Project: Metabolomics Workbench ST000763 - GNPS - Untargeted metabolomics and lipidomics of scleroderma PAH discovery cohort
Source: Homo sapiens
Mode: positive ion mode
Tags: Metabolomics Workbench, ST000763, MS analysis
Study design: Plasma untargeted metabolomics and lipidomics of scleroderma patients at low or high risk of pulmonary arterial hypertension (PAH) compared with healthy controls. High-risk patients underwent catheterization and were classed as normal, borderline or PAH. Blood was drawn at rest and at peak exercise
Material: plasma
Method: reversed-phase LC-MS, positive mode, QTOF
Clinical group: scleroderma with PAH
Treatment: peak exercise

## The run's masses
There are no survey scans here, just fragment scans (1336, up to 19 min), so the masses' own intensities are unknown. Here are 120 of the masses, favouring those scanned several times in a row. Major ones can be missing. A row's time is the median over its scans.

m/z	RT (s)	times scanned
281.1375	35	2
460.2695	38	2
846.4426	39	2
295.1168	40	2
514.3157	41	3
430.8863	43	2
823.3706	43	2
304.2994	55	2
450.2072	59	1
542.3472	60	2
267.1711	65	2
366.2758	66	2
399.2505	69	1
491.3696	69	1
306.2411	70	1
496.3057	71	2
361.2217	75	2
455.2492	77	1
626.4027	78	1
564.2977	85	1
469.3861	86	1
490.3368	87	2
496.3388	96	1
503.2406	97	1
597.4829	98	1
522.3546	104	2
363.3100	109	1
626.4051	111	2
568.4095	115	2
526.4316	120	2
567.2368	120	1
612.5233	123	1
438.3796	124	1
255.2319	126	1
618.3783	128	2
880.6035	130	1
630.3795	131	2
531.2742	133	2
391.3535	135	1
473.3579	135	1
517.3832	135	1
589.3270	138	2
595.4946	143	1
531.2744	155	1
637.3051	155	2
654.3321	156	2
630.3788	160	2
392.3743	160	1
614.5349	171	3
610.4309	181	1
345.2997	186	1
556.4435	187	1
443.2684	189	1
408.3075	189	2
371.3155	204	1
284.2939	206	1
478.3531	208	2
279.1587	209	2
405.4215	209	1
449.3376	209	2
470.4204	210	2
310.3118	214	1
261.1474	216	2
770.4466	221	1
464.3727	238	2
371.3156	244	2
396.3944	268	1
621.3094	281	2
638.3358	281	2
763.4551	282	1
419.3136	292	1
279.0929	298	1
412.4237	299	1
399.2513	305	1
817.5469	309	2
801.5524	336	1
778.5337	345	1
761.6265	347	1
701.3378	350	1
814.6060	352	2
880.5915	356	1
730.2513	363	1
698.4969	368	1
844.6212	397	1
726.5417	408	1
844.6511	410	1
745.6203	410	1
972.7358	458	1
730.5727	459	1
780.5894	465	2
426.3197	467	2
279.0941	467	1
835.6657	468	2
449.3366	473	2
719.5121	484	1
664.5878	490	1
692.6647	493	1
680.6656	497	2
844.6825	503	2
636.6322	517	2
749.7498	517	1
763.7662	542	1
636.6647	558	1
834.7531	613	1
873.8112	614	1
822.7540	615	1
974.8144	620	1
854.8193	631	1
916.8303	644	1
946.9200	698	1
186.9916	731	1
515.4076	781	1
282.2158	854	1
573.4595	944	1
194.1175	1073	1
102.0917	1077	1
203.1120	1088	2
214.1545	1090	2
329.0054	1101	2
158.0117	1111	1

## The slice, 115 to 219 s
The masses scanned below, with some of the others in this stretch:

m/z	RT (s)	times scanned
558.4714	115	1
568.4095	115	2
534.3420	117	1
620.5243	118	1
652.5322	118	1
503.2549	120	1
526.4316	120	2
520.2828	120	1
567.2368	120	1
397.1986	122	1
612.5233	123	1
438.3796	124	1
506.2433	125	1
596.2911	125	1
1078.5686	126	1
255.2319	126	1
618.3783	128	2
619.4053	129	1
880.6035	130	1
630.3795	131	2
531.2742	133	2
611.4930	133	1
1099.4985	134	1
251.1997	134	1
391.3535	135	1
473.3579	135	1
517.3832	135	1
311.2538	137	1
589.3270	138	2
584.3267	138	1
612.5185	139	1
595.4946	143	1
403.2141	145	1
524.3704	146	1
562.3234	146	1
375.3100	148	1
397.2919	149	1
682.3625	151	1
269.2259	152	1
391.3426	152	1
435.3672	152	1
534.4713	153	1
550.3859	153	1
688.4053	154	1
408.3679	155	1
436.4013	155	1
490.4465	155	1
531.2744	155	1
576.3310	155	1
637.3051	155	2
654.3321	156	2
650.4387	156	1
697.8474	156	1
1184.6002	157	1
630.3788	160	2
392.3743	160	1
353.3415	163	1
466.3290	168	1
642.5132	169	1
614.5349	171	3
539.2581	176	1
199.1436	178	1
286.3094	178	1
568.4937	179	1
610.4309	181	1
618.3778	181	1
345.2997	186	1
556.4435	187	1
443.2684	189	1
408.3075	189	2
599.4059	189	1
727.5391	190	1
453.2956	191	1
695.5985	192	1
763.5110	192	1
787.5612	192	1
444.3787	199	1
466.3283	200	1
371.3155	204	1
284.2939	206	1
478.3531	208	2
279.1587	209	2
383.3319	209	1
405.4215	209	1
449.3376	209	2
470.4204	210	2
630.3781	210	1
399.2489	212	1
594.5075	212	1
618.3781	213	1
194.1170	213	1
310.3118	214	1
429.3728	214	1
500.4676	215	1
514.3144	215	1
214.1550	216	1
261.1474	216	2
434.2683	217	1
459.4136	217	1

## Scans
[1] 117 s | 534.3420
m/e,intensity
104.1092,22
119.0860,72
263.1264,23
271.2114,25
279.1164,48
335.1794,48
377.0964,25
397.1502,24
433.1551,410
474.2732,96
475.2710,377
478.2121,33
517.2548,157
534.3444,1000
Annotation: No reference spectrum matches. No formula scored well. Mass differences fit C3H9N to 475.2710. By mass alone: 119.0860 C9H11+.

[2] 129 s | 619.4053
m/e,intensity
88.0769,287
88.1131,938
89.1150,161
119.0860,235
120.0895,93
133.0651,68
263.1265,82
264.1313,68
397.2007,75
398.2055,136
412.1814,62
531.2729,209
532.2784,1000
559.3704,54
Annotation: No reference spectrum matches. No formula scored well. By mass alone: 119.0860 C9H11+, 88.1131 C5H14N+, 88.0769 C4H10NO+.

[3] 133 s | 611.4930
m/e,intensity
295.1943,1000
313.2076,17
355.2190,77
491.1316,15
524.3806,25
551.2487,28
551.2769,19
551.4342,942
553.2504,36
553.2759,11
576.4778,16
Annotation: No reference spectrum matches. Formula candidates: C42H63N2O+ 0.21.

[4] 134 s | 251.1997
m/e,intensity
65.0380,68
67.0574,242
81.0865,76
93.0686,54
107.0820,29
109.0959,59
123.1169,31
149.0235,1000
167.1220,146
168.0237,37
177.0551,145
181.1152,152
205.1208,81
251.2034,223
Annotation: Ion formula probably C16H27O2+. A better scan would help confirm this. Some main peaks are unassigned, so the spectrum may be mixed.

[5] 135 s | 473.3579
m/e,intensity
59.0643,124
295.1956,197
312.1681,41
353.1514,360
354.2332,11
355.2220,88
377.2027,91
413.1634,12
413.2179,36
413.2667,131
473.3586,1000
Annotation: Ion formula probably C28H50NaO4+. This ion alone may not settle the call.

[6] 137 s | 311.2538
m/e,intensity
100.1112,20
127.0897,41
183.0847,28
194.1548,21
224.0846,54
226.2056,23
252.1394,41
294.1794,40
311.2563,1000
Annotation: Ion formula probably C17H36NaO3+. This ion alone may not settle the call.

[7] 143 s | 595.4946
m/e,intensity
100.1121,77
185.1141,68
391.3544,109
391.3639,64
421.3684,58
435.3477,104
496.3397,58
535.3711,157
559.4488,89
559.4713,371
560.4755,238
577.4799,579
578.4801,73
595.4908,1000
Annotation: Ion formula probably C36H67O6+. (p = 0.77).
Peak formulas, by exact mass: 391.3544 C26H47O2+ | 421.3684 C27H49O3+ | 435.3477 C27H47O4+ | 559.4713 C36H63O4+ loss of 2 H2O | 577.4799 C36H65O5+ loss of H2O | 595.4908 C36H67O6+ precursor

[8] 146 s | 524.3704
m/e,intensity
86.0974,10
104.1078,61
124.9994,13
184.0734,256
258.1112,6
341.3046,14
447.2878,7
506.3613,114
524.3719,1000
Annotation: Level 3: LPC 18:0 | C26H54NO7P | [M+H]+.
Peak formulas, by exact mass: 104.1078 C5H14NO+ | 124.9994 C2H6O4P+ | 184.0734 C5H15NO4P+ | 341.3046 C21H41O3+ | 506.3613 C26H53NO6P+ loss of H2O | 524.3719 C26H55NO7P+ precursor

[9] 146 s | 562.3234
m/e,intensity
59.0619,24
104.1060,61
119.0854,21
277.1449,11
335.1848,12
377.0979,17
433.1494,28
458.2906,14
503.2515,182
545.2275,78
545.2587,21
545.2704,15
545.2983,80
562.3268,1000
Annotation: Appears at about the same time as scan 8, and together they fit one molecule, C26H54NO7P, as [M+H]+ there and [M+K]+ here. Going by this scan only: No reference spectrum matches. No formula scored well. Mass differences fit NH3 to 545.2983, C3H9N to 503.2515. By mass alone: 119.0854 C9H11+, 104.1060 C5H14NO+. Often a marker: 104.1060 (choline); isomers are possible.

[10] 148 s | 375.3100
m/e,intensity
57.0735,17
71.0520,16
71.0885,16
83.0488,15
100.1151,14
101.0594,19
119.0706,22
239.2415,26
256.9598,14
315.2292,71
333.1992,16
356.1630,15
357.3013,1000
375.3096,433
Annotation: C21H43O5+; most likely C21H42O5 as [M+H]+. No structure assigned. A better scan would help confirm this. (p = 0.87).
Peak formulas, by exact mass: 357.3013 C21H41O4+ loss of H2O | 375.3096 C21H43O5+ precursor

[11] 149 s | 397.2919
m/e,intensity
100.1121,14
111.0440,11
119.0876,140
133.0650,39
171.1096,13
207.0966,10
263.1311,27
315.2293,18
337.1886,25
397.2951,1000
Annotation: Appears at about the same time as scan 10, and together they fit one molecule, C21H42O5, as [M+H]+ there and [M+Na]+ here. So this ion is probably C21H42NaO5+.

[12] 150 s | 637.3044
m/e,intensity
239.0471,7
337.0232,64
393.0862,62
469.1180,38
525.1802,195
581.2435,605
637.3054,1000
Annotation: Ion formula probably C33H51O8P2+. This ion alone may not settle the call. (p = 0.74).
Peak formulas, by exact mass: 393.0862 C15H23O8P2+ | 469.1180 C21H27O8P2+ | 525.1802 C25H35O8P2+ | 581.2435 C29H43O8P2+ loss of C4H8 | 637.3054 C33H51O8P2+ precursor

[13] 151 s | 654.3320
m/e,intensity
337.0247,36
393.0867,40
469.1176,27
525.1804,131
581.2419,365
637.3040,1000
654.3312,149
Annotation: Ion formula probably C33H54NO8P2+. (p = 0.51).
Candidates for C33H50O8P2 [M+NH4]+, with the chance of each: CC(C)(C)c1ccc(OP2(=O)OCC3(CO2)COP(=O)(Oc2ccc(C(C)(C)C)cc2C(C)(C)C)OC3)c(C(C)(C)C)c1, p=0.38 | something else, p=0.62
Peak formulas, by exact mass: 393.0867 C15H23O8P2+ | 525.1804 C25H35O8P2+ | 581.2419 C29H43O8P2+ loss of C4H11N | 637.3040 C33H51O8P2+ loss of NH3 | 654.3312 C33H54NO8P2+ precursor

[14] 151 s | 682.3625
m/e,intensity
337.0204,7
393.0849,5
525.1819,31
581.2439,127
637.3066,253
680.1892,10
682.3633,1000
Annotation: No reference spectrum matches. Formula candidates: C31H56NO15+ 0.30. Mass differences fit C2H7N to 637.3066.

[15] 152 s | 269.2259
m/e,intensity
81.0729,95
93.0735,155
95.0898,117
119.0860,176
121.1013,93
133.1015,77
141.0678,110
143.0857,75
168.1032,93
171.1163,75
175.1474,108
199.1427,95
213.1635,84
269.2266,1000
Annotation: Ion formula probably C20H29+.

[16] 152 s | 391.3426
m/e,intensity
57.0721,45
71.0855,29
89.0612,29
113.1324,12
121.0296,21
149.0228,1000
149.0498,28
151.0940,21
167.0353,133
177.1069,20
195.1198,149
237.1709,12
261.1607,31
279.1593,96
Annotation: Ion formula C22H47O5+; adduct and structure open. A better scan would help confirm this.

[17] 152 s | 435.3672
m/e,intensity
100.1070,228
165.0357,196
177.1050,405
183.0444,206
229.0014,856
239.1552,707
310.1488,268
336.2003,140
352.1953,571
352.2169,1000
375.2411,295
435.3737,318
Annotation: Ion formula C24H51O6+; adduct and structure open. A better scan would help confirm this.

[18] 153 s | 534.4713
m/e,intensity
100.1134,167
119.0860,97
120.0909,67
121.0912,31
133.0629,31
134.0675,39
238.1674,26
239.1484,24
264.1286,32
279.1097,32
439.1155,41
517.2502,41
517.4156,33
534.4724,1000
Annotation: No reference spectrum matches. No formula scored well. By mass alone: 119.0860 C9H11+, 100.1134 C6H14N+.

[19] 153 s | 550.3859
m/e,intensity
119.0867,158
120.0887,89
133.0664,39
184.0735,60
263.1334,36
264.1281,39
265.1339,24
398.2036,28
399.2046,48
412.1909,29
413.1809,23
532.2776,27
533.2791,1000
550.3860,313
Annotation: Ion formula C28H57NO7P+; adduct and structure open. Some main peaks are unassigned, so the spectrum may be mixed.

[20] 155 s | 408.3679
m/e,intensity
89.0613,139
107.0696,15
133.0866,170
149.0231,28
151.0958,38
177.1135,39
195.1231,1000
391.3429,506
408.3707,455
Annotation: [M+NH4]+ of C22H46O5; a weak lead is 2-[2-[2-(2-tetradecoxyethoxy)ethoxy]ethoxy]ethanol, CCCCCCCCCCCCCCOCCOCCOCCOCCO or something close to it. (p = 0.51). Likely class: Organooxygen compounds.
Peak formulas, by exact mass: 195.1231 C8H19O5+ | 391.3429 C22H47O5+ loss of NH3 | 408.3707 C22H50NO5+ precursor

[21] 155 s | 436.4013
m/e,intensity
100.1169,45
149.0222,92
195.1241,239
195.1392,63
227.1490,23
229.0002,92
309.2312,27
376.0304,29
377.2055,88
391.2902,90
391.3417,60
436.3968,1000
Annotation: Ion formula probably C24H54NO5+. A better scan would help confirm this.

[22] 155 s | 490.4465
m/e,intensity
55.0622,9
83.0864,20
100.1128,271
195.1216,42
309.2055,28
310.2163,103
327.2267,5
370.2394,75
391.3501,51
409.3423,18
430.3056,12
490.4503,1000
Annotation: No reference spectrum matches. No formula scored well. By mass alone: 100.1128 C6H14N+, 83.0864 C6H11+.

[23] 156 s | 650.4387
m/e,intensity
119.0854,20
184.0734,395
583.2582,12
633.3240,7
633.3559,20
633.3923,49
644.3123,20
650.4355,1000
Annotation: Probably PC 25:1;O, C33H64NO9P, as [M+H]+. (p = 0.81).
Peak formulas, by exact mass: 119.0854 C9H11+ | 184.0734 C5H15NO4P+ | 650.4355 C33H65NO9P+ precursor

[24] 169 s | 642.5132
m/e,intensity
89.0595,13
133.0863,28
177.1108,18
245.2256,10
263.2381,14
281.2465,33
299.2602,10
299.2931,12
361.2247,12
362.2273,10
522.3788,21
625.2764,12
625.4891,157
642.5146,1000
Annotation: [M+NH4]+ of C33H68O10; a weak lead is CCCCCCCCCCCCCCCOCCOCCOCCOCCOCCOCCOCCOCCOCCO or something close to it. (p = 0.58). Likely class: Organooxygen compounds.
Peak formulas, by exact mass: 89.0595 C4H9O2+ | 133.0863 C6H13O3+ | 177.1108 C8H17O4+ | 245.2256 C18H29+ | 263.2381 C18H31O+ | 281.2465 C18H33O2+ | 299.2602 C18H35O3+ | 299.2931 C19H39O2+ | 625.4891 C33H69O10+ loss of NH3 | 642.5146 C33H72NO10+ precursor

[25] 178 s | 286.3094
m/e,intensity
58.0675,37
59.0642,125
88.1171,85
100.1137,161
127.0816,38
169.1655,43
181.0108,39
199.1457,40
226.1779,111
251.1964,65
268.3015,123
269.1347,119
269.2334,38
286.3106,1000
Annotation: Ion formula probably C18H40NO+.

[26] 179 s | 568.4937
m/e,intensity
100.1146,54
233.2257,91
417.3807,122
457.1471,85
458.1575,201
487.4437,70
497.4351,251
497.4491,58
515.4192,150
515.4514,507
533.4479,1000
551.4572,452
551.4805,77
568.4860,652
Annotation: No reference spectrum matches. Formula candidates: C34H66NO5+ 0.61. Under C34H66NO5+: assigned ions: 497.4351 C34H57O2+, 233.2257 C17H29+.

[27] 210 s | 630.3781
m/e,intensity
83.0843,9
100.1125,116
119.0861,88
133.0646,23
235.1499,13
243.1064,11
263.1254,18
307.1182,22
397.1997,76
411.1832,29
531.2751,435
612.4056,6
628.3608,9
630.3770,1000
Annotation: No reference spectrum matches. Formula candidates: C39H52NO6+ 0.16. By mass alone: 119.0861 C9H11+, 100.1125 C6H14N+.

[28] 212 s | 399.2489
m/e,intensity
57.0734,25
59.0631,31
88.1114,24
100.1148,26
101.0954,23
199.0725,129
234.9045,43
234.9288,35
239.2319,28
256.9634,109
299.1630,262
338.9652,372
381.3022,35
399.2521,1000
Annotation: [M+H]+ of C18H39O7P, probably Tri(butoxyethyl)phosphate, CCCCOCCOP(=O)(OCCOCCCC)OCCOCCCC.

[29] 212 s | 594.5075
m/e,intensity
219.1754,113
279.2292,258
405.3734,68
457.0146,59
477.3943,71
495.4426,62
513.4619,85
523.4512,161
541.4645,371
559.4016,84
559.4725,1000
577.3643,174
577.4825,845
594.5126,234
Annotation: Ion formula probably C36H68NO5+. (p = 0.81).
Peak formulas, by exact mass: 219.1754 C15H23O+ | 405.3734 C27H49O2+ | 477.3943 C30H53O4+ | 495.4426 C31H59O4+ loss of C5H9NO | 523.4512 C36H59O2+ | 541.4645 C36H61O3+ loss of 2 H2O + NH3 | 559.4725 C36H63O4+ loss of H2O + NH3 | 577.4825 C36H65O5+ loss of NH3 | 594.5126 C36H68NO5+ precursor

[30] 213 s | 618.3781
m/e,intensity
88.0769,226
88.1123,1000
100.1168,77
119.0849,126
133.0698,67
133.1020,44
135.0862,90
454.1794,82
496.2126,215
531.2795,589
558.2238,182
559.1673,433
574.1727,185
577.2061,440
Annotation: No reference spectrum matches. No formula scored well. By mass alone: 88.1123 C5H14N+, 88.0769 C4H10NO+.

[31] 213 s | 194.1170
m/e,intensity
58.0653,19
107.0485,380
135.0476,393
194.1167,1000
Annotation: Ion formula C11H16NO2+; adduct and structure open.

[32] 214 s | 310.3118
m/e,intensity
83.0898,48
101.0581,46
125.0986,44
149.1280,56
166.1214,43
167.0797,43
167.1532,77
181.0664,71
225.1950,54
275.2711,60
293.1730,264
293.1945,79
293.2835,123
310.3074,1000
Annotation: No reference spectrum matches. No formula scored well.

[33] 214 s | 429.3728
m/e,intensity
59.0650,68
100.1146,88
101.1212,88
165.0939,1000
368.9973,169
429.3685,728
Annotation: Ion formula probably C29H49O2+.

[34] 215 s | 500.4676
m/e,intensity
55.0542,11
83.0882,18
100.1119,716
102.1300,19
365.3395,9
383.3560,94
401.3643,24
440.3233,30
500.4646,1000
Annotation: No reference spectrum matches. Formula candidates: C30H62NO4+ 0.73. By mass alone: 100.1119 C6H14N+.

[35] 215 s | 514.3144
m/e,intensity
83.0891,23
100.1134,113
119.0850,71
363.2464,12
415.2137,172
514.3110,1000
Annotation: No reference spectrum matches. Formula candidates: C23H49NO9P+ 0.18. By mass alone: 100.1134 C6H14N+.

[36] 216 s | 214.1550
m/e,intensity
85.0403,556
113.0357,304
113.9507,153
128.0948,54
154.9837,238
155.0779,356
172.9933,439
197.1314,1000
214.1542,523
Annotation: Ion formula probably C10H20N3O2+. A better scan would help confirm this.

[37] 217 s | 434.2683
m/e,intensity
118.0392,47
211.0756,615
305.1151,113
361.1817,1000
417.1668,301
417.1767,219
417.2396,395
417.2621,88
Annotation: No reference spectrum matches. Formula candidates: C28H36NO3+ 0.75. Under C28H36NO3+: peaks explained: 417.2396 C28H33O3+, 361.1817 C24H25O3+, 305.1151 C20H17O3+, 211.0756 C14H11O2+.

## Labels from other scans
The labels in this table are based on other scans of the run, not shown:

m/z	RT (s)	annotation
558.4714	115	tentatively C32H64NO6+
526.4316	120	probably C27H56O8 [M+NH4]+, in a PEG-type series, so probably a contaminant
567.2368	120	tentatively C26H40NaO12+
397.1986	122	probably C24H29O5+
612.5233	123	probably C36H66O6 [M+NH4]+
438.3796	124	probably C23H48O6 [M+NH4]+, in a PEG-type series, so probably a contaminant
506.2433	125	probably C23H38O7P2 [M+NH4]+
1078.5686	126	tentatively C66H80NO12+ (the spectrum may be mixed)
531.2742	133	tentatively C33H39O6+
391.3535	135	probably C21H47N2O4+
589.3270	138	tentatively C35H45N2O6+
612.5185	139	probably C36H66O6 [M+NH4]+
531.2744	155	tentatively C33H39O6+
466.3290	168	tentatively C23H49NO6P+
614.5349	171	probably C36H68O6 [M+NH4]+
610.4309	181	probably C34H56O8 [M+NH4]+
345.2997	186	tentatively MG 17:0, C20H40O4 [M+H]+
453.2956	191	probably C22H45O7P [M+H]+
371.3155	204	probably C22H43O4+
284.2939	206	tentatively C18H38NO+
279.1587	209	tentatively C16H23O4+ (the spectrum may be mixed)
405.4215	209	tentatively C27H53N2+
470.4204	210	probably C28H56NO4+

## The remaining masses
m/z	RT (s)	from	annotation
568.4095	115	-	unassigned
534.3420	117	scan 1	unassigned
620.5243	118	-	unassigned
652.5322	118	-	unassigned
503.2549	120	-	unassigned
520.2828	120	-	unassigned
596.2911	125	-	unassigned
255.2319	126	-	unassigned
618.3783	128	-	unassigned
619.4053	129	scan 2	unassigned
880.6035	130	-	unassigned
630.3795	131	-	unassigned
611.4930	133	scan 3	unassigned
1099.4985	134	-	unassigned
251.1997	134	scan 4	tentatively C16H27O2+ (the spectrum may be mixed)
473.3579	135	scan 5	tentatively C28H50NaO4+
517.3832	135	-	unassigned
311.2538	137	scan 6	tentatively C17H36NaO3+
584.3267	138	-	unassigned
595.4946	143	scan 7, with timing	probably [M+H]+ of the molecule that gives 612.5185 (C36H66O6)
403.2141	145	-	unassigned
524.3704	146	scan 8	LPC 18:0, C26H54NO7P [M+H]+
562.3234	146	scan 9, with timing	probably [M+K]+ of the molecule that gives 524.3704 (LPC 18:0)
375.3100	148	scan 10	probably C21H42O5 [M+H]+
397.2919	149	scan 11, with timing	probably [M+Na]+ of the molecule that gives 375.3100 (C21H42O5)
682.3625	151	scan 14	unassigned
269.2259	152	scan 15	tentatively C20H29+
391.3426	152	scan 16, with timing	probably [M+H]+ of the molecule that gives 408.3679 (C22H46O5), usually a lab contaminant
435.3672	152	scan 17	probably C24H51O6+
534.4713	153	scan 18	unassigned
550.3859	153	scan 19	probably C28H57NO7P+ (the spectrum may be mixed)
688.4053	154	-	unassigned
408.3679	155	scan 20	tentatively 2-[2-[2-(2-tetradecoxyethoxy)ethoxy]ethoxy]ethanol or an isomer, C22H46O5 [M+NH4]+, usually a lab contaminant
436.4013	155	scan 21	tentatively C24H54NO5+
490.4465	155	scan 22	unassigned
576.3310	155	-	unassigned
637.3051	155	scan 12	tentatively C33H51O8P2+
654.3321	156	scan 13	tentatively C33H54NO8P2+
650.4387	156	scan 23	likely PC 25:1;O, C33H64NO9P [M+H]+
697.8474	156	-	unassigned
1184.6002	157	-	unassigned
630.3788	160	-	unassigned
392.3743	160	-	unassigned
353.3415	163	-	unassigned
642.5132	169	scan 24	tentatively CCCCCCCCCCCCCCCOCCOCCOCCOCCOCCOCCOCCOCCOCCO or an isomer, C33H68O10 [M+NH4]+, usually a lab contaminant
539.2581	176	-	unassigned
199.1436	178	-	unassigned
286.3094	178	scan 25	tentatively C18H40NO+
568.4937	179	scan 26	unassigned
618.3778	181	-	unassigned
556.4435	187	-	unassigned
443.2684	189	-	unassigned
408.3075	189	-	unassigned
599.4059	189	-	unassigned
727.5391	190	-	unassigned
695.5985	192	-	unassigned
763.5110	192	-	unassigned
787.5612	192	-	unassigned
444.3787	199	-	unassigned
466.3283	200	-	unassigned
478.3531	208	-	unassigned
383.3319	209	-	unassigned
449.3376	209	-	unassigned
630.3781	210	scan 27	unassigned
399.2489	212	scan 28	likely Tri(butoxyethyl)phosphate, C18H39O7P [M+H]+, usually a lab contaminant
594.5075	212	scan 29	tentatively C36H68NO5+
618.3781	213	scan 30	unassigned
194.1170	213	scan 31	probably C11H16NO2+
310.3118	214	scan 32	unassigned
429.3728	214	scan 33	tentatively C29H49O2+
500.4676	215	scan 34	unassigned
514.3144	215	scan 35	unassigned
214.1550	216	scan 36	tentatively C10H20N3O2+
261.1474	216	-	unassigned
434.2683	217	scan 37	unassigned
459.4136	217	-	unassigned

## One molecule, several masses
- At 139 s, 2 masses probably come from one molecule, C36H66O6: 612.5185 [M+NH4]+ and 595.4946 [M+H]+.
- At 146 s, 2 masses probably come from one molecule, LPC 18:0 (C26H54NO7P): 524.3704 [M+H]+ and 562.3234 [M+K]+.
- At 148 s, 2 masses probably come from one molecule, C21H42O5: 375.3100 [M+H]+ and 397.2919 [M+Na]+.
- At 155 s, 2 masses probably come from one molecule, tentatively 2-[2-[2-(2-tetradecoxyethoxy)ethoxy]ethoxy]ethanol or an isomer (C22H46O5), usually a lab contaminant: 408.3679 [M+NH4]+ and 391.3426 [M+H]+.